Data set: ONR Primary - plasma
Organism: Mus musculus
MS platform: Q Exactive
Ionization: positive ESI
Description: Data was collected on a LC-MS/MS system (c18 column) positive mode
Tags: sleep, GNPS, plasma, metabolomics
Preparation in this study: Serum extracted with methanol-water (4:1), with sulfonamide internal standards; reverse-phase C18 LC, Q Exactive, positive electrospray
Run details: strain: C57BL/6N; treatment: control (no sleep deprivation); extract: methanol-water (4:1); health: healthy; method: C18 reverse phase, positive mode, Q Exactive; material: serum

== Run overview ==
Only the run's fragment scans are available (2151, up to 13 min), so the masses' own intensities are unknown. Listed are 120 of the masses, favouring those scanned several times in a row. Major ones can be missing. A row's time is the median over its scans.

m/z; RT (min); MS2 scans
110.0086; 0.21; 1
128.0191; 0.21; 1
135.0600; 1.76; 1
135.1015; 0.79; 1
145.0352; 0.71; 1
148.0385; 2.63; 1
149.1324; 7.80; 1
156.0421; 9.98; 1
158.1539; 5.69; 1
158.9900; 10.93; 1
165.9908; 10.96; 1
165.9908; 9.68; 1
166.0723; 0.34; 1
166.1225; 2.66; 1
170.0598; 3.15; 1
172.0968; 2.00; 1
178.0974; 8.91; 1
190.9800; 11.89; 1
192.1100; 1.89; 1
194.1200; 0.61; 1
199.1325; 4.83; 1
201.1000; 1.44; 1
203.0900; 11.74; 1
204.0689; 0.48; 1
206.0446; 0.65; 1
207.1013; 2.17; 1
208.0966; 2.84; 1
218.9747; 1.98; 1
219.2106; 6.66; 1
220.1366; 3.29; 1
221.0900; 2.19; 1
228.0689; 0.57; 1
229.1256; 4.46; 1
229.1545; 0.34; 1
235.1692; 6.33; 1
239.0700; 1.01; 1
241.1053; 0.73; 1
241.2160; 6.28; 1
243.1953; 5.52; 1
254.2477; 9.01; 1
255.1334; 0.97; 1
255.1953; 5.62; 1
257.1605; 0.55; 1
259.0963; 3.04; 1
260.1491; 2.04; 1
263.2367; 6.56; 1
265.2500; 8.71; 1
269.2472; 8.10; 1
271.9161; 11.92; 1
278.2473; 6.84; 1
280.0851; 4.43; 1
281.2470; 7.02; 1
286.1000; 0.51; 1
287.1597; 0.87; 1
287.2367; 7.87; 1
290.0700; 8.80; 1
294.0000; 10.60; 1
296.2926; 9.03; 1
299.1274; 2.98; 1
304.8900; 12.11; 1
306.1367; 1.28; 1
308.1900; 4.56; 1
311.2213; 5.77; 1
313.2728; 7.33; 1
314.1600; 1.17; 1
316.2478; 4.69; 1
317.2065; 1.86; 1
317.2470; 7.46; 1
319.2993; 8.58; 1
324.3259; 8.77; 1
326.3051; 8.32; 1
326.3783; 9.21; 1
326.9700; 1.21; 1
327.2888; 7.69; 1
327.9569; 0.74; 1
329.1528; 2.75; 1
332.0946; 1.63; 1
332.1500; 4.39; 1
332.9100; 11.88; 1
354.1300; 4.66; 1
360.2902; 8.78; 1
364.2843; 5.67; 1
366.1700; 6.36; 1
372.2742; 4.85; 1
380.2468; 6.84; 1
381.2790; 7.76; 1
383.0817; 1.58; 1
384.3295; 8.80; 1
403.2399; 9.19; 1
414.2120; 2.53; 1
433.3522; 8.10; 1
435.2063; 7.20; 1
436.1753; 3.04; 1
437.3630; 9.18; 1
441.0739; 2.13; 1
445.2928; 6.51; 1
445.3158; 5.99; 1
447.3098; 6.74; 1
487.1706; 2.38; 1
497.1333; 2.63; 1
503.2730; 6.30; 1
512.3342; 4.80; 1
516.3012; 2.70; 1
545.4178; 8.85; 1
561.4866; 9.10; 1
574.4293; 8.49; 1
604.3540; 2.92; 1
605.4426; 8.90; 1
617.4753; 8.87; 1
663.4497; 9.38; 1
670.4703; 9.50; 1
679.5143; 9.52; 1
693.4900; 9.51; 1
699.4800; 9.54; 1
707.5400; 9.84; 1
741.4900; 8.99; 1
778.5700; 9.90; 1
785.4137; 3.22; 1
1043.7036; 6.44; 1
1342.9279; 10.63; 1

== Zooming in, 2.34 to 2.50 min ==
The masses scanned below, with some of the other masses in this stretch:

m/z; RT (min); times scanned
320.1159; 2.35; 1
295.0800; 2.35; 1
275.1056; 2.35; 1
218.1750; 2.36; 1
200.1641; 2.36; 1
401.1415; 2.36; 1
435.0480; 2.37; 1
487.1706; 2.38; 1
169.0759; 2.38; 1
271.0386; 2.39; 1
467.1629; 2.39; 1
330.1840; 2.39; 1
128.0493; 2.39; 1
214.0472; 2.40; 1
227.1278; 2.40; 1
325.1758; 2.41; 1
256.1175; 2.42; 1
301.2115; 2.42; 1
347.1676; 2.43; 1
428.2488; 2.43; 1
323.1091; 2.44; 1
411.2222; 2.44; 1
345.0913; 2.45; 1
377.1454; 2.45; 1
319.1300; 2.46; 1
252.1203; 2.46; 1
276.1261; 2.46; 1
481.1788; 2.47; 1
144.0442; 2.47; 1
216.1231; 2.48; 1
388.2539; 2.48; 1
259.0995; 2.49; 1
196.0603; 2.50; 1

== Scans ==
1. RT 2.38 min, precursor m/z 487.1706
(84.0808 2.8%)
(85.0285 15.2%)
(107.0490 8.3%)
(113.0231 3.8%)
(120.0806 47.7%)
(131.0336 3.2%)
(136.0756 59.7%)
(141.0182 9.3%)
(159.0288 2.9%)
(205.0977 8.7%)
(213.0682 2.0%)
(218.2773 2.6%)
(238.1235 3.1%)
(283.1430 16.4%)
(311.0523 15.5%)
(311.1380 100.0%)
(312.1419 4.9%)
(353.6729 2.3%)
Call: C24H27N2O9+; most likely C24H26N2O9 as [M+H]+. No structure assigned. Estimated probability 0.95. Likely class: Organooxygen compounds.
Chance of each structure for C24H26N2O9 [M+H]+:
O=C1NC(Cc2ccc(OC3OC(C(=O)O)C(O)C(O)C3O)cc2)C(=O)NC1Cc1ccccc1 (in silico) 0.18
not listed 0.82
Peaks:
m/z 85.0285 C4H5O2+
m/z 107.0490 C7H7O+
m/z 120.0806 C8H10N+
m/z 136.0756 C8H10NO+
m/z 141.0182 C6H5O4+
m/z 205.0977 C11H13N2O2+
m/z 311.1380 C18H19N2O3+

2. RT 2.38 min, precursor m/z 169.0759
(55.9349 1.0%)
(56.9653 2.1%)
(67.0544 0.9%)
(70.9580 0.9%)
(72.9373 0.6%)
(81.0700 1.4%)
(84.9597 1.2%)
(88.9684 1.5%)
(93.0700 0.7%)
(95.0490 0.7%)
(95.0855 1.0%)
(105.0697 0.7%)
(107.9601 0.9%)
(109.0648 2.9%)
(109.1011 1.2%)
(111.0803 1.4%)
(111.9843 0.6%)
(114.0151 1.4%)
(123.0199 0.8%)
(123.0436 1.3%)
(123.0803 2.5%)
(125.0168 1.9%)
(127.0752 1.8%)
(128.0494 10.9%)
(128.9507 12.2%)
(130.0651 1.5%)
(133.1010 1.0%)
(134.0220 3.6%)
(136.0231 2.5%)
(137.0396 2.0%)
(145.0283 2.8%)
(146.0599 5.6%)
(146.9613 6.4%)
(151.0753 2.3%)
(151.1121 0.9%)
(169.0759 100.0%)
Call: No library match. No confident formula. Small ions: 133.1010 C10H13+, 128.0494 C9H6N+, 109.1011 C8H13+, 105.0697 C8H9+, 95.0855 C7H11+.

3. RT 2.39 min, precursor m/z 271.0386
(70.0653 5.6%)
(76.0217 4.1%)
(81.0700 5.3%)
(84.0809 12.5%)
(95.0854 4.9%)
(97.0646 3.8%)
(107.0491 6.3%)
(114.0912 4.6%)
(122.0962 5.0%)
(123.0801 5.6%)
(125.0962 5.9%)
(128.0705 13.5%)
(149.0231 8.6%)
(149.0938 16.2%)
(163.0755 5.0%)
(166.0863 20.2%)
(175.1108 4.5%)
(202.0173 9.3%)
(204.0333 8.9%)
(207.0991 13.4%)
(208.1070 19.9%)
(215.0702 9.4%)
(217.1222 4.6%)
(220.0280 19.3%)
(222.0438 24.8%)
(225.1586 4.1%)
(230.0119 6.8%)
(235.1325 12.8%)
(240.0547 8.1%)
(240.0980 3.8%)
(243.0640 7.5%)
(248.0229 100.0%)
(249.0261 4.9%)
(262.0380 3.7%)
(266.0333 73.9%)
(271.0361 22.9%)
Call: Reads as metal adduct ion. Estimated probability 0.66.

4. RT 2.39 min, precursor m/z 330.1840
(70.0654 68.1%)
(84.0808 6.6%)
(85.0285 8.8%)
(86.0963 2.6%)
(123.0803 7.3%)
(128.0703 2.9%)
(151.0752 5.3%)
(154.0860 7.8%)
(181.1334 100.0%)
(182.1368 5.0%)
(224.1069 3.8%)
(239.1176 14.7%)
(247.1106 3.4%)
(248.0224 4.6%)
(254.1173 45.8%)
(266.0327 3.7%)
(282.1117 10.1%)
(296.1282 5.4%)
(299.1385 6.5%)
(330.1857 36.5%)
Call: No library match. No confident formula. Small ions: 154.0860 C8H12NO2+, 123.0803 C8H11O+, 85.0285 C4H5O2+, 84.0808 C5H10N+, 70.0654 C4H8N+.

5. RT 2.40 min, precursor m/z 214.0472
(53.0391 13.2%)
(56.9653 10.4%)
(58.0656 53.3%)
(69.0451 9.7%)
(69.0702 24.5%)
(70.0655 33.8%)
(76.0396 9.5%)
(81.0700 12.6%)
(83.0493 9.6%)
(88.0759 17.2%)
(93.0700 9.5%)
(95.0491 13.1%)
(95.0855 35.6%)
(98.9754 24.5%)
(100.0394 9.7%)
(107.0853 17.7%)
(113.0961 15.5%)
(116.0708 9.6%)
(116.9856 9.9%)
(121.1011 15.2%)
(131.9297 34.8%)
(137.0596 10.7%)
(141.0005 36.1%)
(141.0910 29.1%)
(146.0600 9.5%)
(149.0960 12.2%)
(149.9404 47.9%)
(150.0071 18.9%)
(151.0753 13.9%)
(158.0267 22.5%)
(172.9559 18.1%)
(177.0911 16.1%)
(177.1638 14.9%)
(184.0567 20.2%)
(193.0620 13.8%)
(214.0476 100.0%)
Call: Best ion formula, uncertain: C10H9NNaO3+. This ion alone may not settle the call. Much of the strong signal is not assigned to this ion.

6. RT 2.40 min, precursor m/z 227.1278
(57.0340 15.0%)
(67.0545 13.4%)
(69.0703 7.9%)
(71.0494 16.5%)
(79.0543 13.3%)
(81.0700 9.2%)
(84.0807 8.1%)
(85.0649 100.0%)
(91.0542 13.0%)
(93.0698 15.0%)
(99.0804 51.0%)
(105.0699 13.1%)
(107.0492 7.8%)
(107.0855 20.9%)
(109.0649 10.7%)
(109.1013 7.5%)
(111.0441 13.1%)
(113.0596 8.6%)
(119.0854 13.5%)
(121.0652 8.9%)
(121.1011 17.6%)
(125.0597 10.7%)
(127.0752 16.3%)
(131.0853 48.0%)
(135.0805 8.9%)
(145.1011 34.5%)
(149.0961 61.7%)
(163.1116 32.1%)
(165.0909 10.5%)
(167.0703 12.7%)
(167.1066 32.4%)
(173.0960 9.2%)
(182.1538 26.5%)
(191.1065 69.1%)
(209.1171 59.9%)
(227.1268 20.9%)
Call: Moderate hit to 12-hydroxyjasmonic acid, O=C(O)CC1CCC(=O)C1CC=CCCO; C12H18O4 as [M+H]+. The formula is firmer than the structure. Compound class: Lipids and lipid-like molecules > Fatty Acyls.
Peaks:
m/z 79.0543 C6H7+
m/z 81.0700 C6H9+
m/z 85.0649 C5H9O+
m/z 91.0542 C7H7+
m/z 93.0698 C7H9+
m/z 105.0699 C8H9+
m/z 107.0492 C7H7O+
m/z 107.0855 C8H11+
m/z 109.0649 C7H9O+
m/z 111.0441 C6H7O2+
m/z 119.0854 C9H11+
m/z 121.0652 C8H9O+
m/z 121.1011 C9H13+
m/z 125.0597 C7H9O2+
m/z 131.0853 C10H11+
m/z 145.1011 C11H13+
m/z 149.0961 C10H13O+ (C2H6O3 lost)
m/z 163.1116 C11H15O+ (CH2O2 + H2O lost)
m/z 165.0909 C10H13O2+ (C2H6O2 lost)
m/z 167.0703 C9H11O3+ (C3H8O lost)
m/z 167.1066 C10H15O2+ (C2H4O2 lost)
m/z 173.0960 C12H13O+ (3 H2O lost)
m/z 191.1065 C12H15O2+ (2 H2O lost)
m/z 209.1171 C12H17O3+ (H2O lost)
m/z 227.1268 precursor

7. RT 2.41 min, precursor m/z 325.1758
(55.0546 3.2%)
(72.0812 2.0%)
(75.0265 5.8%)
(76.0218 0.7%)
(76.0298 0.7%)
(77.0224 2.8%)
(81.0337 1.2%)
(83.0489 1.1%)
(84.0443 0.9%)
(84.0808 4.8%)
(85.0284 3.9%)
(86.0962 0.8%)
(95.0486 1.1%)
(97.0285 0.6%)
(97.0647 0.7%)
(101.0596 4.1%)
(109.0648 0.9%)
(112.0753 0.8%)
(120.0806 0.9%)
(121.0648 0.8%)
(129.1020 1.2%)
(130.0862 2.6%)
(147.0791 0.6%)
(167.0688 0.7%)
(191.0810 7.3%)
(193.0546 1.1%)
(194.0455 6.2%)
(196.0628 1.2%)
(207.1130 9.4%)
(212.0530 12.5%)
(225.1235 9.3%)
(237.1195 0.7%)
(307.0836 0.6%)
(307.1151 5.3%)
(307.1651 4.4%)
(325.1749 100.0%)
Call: Best ion formula, uncertain: C16H25N2O5+. This spectrum alone may not be enough to confirm it. Estimated probability 0.56.
Peaks:
m/z 55.0546 C4H7+
m/z 72.0812 C4H10N+
m/z 77.0224 C2H5O3+
m/z 81.0337 C5H5O+
m/z 83.0489 C5H7O+
m/z 84.0443 C4H6NO+
m/z 84.0808 C5H10N+
m/z 85.0284 C4H5O2+
m/z 86.0962 C5H12N+
m/z 95.0486 C6H7O+
m/z 97.0285 C5H5O2+
m/z 97.0647 C6H9O+
m/z 101.0596 C5H9O2+
m/z 109.0648 C7H9O+
m/z 112.0753 C6H10NO+
m/z 120.0806 C8H10N+
m/z 121.0648 C8H9O+
m/z 129.1020 C6H13N2O+
m/z 130.0862 C6H12NO2+
m/z 191.0810 C10H11N2O2+
m/z 194.0455 C9H8NO4+
m/z 207.1130 C11H15N2O2+
m/z 225.1235 C11H17N2O3+
m/z 307.1651 C16H23N2O4+ (H2O lost)
m/z 325.1749 precursor

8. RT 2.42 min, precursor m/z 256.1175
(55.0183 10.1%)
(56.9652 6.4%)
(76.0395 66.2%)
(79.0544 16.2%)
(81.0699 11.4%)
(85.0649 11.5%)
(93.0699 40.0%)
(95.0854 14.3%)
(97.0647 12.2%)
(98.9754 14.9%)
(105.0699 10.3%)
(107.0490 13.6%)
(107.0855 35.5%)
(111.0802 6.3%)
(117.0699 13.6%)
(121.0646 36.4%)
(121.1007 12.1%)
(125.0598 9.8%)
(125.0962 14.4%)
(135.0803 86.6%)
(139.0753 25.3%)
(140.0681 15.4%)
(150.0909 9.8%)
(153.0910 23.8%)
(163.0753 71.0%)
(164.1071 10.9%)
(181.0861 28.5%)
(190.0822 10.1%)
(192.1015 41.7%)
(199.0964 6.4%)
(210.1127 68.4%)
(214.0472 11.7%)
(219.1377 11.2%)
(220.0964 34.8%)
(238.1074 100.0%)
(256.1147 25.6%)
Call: C12H18NO5+; most likely C12H17NO5 as [M+H]+. No structure assigned. Estimated probability 0.82. Likely class: Carboxylic acids and derivatives.
Chance of each structure for C12H17NO5 [M+H]+:
C=C(CCCC(=O)NCC(=O)O)C(=C)CC(=O)O (in silico) 0.10
not listed 0.90
Peaks:
m/z 55.0183 C3H3O+
m/z 76.0395 C2H6NO2+
m/z 79.0544 C6H7+
m/z 81.0699 C6H9+
m/z 85.0649 C5H9O+
m/z 93.0699 C7H9+
m/z 95.0854 C7H11+
m/z 97.0647 C6H9O+
m/z 105.0699 C8H9+
m/z 107.0490 C7H7O+
m/z 107.0855 C8H11+
m/z 111.0802 C7H11O+
m/z 117.0699 C9H9+
m/z 121.0646 C8H9O+
m/z 121.1007 C9H13+
m/z 125.0598 C7H9O2+
m/z 125.0962 C8H13O+
m/z 135.0803 C9H11O+
m/z 139.0753 C8H11O2+
m/z 150.0909 C9H12NO+
m/z 153.0910 C9H13O2+
m/z 163.0753 C10H11O2+ (C2H7NO3 lost)
m/z 164.1071 C10H14NO+ (C2H4O4 lost)
m/z 181.0861 C10H13O3+ (C2H5NO2 lost)
m/z 192.1015 C11H14NO2+ (CH2O2 + H2O lost)
m/z 199.0964 C10H15O4+ (C2H3NO lost)
m/z 210.1127 C11H16NO3+ (CH2O2 lost)
m/z 220.0964 C12H14NO3+ (2 H2O lost)
m/z 238.1074 C12H16NO4+ (H2O lost)

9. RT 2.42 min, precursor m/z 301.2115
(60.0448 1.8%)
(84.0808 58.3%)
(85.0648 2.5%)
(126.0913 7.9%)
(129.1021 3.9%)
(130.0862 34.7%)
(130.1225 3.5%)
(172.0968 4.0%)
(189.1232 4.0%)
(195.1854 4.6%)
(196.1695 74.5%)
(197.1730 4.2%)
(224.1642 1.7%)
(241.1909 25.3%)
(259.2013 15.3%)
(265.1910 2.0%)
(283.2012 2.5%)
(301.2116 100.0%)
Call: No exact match. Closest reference: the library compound, CCCNCCCCC(NC(C)=O)C(=O)O ([M+H]+ 231.1703), shifted by +70.0419 (+C4H6O). Formula C15H28N2O4, [M+H]+. The formula is firmer than the structure.
Peaks:
m/z 84.0808 C5H10N+
m/z 85.0648 C5H9O+
m/z 126.0913 C7H12NO+
m/z 130.0862 C6H12NO2+
m/z 172.0968 C8H14NO3+
m/z 196.1695 C12H22NO+
m/z 224.1642 C13H22NO2+ (C2H7NO2 lost)
m/z 241.1909 C13H25N2O2+ (C2H4O2 lost)
m/z 259.2013 C13H27N2O3+ (C2H2O lost)
m/z 265.1910 C15H25N2O2+ (2 H2O lost)
m/z 283.2012 C15H27N2O3+ (H2O lost)
m/z 301.2116 precursor

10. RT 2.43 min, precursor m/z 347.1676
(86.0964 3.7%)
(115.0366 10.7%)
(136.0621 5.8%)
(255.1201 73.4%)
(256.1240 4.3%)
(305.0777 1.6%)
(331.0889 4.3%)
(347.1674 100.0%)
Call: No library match. Tentative formulas, best first: C14H28NaO8+, score 0.13; C12H23N6O6+, score 0.11. Small ions: 136.0621 C5H6N5+, 86.0964 C5H12N+.

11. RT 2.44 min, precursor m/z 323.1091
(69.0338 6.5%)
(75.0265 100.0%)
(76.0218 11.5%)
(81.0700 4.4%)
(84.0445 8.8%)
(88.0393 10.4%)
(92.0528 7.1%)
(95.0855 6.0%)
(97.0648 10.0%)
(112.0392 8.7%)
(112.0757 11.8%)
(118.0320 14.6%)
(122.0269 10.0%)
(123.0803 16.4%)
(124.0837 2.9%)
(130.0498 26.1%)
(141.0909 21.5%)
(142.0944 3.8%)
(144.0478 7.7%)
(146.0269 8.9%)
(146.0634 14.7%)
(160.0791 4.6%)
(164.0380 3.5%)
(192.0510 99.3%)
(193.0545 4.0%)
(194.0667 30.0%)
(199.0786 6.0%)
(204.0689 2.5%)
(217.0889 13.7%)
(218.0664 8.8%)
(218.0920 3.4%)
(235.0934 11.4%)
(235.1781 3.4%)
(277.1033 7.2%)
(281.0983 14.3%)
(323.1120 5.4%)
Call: C12H23N2O4S2+; most likely C12H22N2O4S2 as [M+H]+. No structure assigned. Estimated probability 0.96. Likely class: Carboxylic acids and derivatives.
Chance of each structure for C12H22N2O4S2 [M+H]+:
CSCCNC(=O)CC(C)SCC(NC(C)=O)C(=O)O (in silico) 0.13
not listed 0.87
Peaks:
m/z 69.0338 C4H5O+
m/z 75.0265 C3H7S+
m/z 76.0218 C2H6NS+
m/z 81.0700 C6H9+
m/z 84.0445 C4H6NO+
m/z 88.0393 C3H6NO2+
m/z 92.0528 C3H10NS+
m/z 95.0855 C7H11+
m/z 97.0648 C6H9O+
m/z 112.0392 C5H6NO2+
m/z 112.0757 C6H10NO+
m/z 118.0320 C4H8NOS+
m/z 122.0269 C3H8NO2S+
m/z 123.0803 C8H11O+
m/z 130.0498 C5H8NO3+
m/z 141.0909 C8H13O2+
m/z 144.0478 C6H10NOS+
m/z 146.0269 C5H8NO2S+
m/z 146.0634 C6H12NOS+
m/z 160.0791 C7H14NOS+
m/z 192.0510 C7H14NOS2+
m/z 194.0667 C7H16NOS2+
m/z 199.0786 C10H15O2S+
m/z 217.0889 C10H17O3S+
m/z 218.0664 C9H16NOS2+
m/z 235.0934 C9H19N2OS2+ (C3H4O3 lost)
m/z 277.1033 C11H21N2O2S2+ (CH2O2 lost)
m/z 281.0983 C10H21N2O3S2+ (C2H2O lost)
m/z 323.1120 precursor

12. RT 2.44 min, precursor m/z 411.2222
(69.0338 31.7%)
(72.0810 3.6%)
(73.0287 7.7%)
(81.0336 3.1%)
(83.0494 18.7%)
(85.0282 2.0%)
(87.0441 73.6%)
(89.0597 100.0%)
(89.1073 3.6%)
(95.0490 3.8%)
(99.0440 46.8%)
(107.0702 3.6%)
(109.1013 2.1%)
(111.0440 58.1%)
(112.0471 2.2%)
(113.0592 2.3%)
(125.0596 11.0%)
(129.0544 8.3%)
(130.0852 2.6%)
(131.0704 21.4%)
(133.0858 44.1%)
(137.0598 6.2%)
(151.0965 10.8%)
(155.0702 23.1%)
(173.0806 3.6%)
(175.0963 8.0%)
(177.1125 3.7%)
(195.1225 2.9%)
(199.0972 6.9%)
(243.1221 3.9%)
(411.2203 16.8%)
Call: Ion formula C18H35O10+; adduct and structure open. Estimated probability 0.95.
Peaks:
m/z 69.0338 C4H5O+
m/z 73.0287 C3H5O2+
m/z 83.0494 C5H7O+
m/z 87.0441 C4H7O2+
m/z 89.0597 C4H9O2+
m/z 99.0440 C5H7O2+
m/z 111.0440 C6H7O2+
m/z 125.0596 C7H9O2+
m/z 129.0544 C6H9O3+
m/z 131.0704 C6H11O3+
m/z 133.0858 C6H13O3+
m/z 137.0598 C8H9O2+
m/z 151.0965 C6H15O4+
m/z 155.0702 C8H11O3+
m/z 175.0963 C8H15O4+
m/z 199.0972 C10H15O4+
m/z 411.2203 precursor

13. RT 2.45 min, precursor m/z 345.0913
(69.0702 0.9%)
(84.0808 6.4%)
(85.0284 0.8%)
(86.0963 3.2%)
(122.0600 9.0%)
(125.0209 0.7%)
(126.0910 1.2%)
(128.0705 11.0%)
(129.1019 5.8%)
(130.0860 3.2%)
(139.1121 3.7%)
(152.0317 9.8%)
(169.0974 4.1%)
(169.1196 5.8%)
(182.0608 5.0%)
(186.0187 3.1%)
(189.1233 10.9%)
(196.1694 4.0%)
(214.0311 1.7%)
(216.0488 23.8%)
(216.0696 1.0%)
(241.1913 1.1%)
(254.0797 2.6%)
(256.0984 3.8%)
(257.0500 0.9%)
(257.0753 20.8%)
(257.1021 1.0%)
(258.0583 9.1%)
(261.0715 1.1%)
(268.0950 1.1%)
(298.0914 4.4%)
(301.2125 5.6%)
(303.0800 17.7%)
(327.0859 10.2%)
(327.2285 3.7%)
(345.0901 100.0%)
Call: Appears at about the same time as scan 11, and together they fit one molecule, C12H22N2O4S2, as [M+H]+ there and [M+Na]+ here. So this ion is probably C12H22N2NaO4S2+.
Peaks:
m/z 84.0808 C5H10N+
m/z 86.0963 C5H12N+
m/z 122.0600 C7H8NO+
m/z 126.0910 C7H12NO+
m/z 128.0705 C6H10NO2+
m/z 129.1019 C6H13N2O+
m/z 130.0860 C6H12NO2+
m/z 139.1121 C9H15O+
m/z 152.0317 C5H7NNaO3+
m/z 169.0974 C8H13N2O2+
m/z 169.1196 C8H18NaO2+
m/z 189.1233 C8H17N2O3+
m/z 216.0488 C7H15NNaOS2+
m/z 216.0696 C9H14NO3S+
m/z 256.0984 C10H19NNaO3S+ (C2H3NOS lost)
m/z 257.0753 C9H18N2NaOS2+ (C3H4O3 lost)
m/z 258.0583 C9H17NNaO2S2+ (C3H5NO2 lost)
m/z 303.0800 C10H20N2NaO3S2+ (C2H2O lost)
m/z 345.0901 precursor

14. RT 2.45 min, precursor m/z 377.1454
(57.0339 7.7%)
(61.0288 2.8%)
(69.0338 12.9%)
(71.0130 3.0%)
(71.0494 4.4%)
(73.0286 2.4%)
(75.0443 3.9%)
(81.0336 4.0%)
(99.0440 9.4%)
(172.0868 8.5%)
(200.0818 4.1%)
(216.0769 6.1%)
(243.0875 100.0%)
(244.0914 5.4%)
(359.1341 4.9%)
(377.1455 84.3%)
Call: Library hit: Riboflavin; C17H20N4O6; [M+H]+; Cc1cc2nc3c(O)nc(=O)nc-3n(CC(O)C(O)C(O)CO)c2cc1C. Class: Organoheterocyclic compounds > Pteridines and derivatives.
Peaks:
m/z 57.0339 C3H5O+
m/z 61.0288 C2H5O2+
m/z 69.0338 C4H5O+
m/z 71.0130 C3H3O2+
m/z 71.0494 C4H7O+
m/z 73.0286 C3H5O2+
m/z 75.0443 C3H7O2+
m/z 81.0336 C5H5O+
m/z 99.0440 C5H7O2+
m/z 172.0868 C10H10N3+
m/z 200.0818 C11H10N3O+
m/z 216.0769 C11H10N3O2+
m/z 243.0875 C12H11N4O2+ (*n1c2nc(=O)nc(O)c-2nc2cc(C)c(C)cc21)
m/z 359.1341 C17H19N4O5+ (H2O lost)
m/z 377.1455 precursor

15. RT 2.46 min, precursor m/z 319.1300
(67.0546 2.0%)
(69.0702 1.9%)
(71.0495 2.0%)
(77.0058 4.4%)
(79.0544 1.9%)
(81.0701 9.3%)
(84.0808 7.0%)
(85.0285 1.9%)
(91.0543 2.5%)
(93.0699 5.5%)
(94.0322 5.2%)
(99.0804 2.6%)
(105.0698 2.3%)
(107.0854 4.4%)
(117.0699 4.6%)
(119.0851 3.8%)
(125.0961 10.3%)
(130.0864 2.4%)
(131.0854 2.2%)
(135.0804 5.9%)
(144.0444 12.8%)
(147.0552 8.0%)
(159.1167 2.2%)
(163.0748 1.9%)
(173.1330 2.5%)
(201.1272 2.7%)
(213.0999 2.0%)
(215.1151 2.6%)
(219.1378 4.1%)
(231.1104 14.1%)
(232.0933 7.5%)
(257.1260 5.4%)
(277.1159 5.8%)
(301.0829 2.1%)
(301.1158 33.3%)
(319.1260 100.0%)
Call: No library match. No confident formula. Small ions: 173.1330 C13H17+, 159.1167 C12H15+, 135.0804 C9H11O+, 131.0854 C10H11+, 130.0864 C6H12NO2+, 125.0961 C8H13O+, 119.0851 C9H11+, 117.0699 C9H9+, 107.0854 C8H11+, 105.0698 C8H9+, 99.0804 C6H11O+, 93.0699 C7H9+, 91.0543 C7H7+, 85.0285 C4H5O2+, 84.0808 C5H10N+, 81.0701 C6H9+, 79.0544 C6H7+, 71.0495 C4H7O+, 69.0702 C5H9+, 67.0546 C5H7+.

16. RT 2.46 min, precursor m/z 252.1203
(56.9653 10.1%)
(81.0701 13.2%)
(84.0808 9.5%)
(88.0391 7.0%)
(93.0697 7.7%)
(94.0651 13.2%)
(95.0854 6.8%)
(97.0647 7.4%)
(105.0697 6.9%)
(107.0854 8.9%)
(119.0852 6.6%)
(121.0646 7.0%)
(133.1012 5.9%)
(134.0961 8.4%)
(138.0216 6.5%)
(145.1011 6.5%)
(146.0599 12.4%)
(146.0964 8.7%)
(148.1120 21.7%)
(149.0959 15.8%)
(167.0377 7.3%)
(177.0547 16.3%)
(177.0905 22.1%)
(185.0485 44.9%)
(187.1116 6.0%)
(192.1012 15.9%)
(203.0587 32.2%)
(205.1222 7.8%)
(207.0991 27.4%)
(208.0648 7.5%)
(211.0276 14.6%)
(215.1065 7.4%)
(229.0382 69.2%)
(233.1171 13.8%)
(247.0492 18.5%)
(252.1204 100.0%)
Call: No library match. No confident formula. Neutral losses: CH3NO to 207.0991. Small ions: 107.0854 C8H11+, 97.0647 C6H9O+, 95.0854 C7H11+, 94.0651 C6H8N+, 93.0697 C7H9+, 88.0391 C3H6NO2+, 84.0808 C5H10N+, 81.0701 C6H9+.

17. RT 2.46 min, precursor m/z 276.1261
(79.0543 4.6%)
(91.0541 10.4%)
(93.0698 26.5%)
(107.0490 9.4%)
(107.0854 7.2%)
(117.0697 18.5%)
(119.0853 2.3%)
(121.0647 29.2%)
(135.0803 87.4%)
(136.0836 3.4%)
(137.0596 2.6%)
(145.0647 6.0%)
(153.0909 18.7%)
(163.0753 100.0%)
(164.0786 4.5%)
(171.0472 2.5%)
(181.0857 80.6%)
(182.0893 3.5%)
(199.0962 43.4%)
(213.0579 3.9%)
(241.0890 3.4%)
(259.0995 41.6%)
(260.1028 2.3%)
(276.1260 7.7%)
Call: Ion formula C12H22NO4S+; adduct and structure open. Estimated probability 0.99.
Peaks:
m/z 79.0543 C6H7+
m/z 91.0541 C7H7+
m/z 93.0698 C7H9+
m/z 107.0490 C7H7O+
m/z 107.0854 C8H11+
m/z 117.0697 C9H9+
m/z 121.0647 C8H9O+
m/z 135.0803 C9H11O+
m/z 145.0647 C10H9O+
m/z 153.0909 C9H13O2+
m/z 163.0753 C10H11O2+
m/z 181.0857 C10H13O3+
m/z 199.0962 C10H15O4+ (C2H7NS lost)
m/z 259.0995 C12H19O4S+ (NH3 lost)
m/z 276.1260 precursor

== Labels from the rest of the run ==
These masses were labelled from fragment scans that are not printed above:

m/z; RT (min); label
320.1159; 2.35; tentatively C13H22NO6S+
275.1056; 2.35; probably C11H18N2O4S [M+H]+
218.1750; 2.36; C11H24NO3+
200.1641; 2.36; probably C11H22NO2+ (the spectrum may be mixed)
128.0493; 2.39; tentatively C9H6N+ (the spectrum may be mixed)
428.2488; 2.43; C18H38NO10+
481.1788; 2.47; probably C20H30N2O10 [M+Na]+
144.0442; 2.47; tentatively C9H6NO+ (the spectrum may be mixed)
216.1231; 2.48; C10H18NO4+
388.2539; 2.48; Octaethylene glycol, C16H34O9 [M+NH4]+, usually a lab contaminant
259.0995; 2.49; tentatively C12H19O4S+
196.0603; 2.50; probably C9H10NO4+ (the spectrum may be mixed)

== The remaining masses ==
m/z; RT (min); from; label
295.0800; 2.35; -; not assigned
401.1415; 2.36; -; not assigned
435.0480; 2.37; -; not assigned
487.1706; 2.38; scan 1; probably C24H26N2O9 [M+H]+
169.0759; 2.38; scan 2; not assigned
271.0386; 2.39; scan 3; probably a metal adduct ion
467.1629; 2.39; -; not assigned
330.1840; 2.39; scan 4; not assigned
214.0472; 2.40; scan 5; tentatively C10H9NNaO3+ (the spectrum may be mixed)
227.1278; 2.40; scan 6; tentatively 12-hydroxyjasmonic acid or an isomer, C12H18O4 [M+H]+
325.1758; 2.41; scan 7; tentatively C16H25N2O5+
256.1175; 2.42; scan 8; probably C12H17NO5 [M+H]+
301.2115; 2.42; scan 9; probably C15H28N2O4 [M+H]+
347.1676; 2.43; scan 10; not assigned
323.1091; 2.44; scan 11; probably C12H22N2O4S2 [M+H]+
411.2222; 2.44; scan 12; C18H35O10+
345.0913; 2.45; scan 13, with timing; probably [M+Na]+ of the molecule that gives 323.1091 (C12H22N2O4S2)
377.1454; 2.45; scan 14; putatively Riboflavin, C17H20N4O6 [M+H]+
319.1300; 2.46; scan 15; not assigned
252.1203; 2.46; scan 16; not assigned
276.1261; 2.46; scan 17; C12H22NO4S+

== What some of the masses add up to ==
- At 2.44 min, 2 masses probably come from one molecule, C12H22N2O4S2: 323.1091 [M+H]+ and 345.0913 [M+Na]+.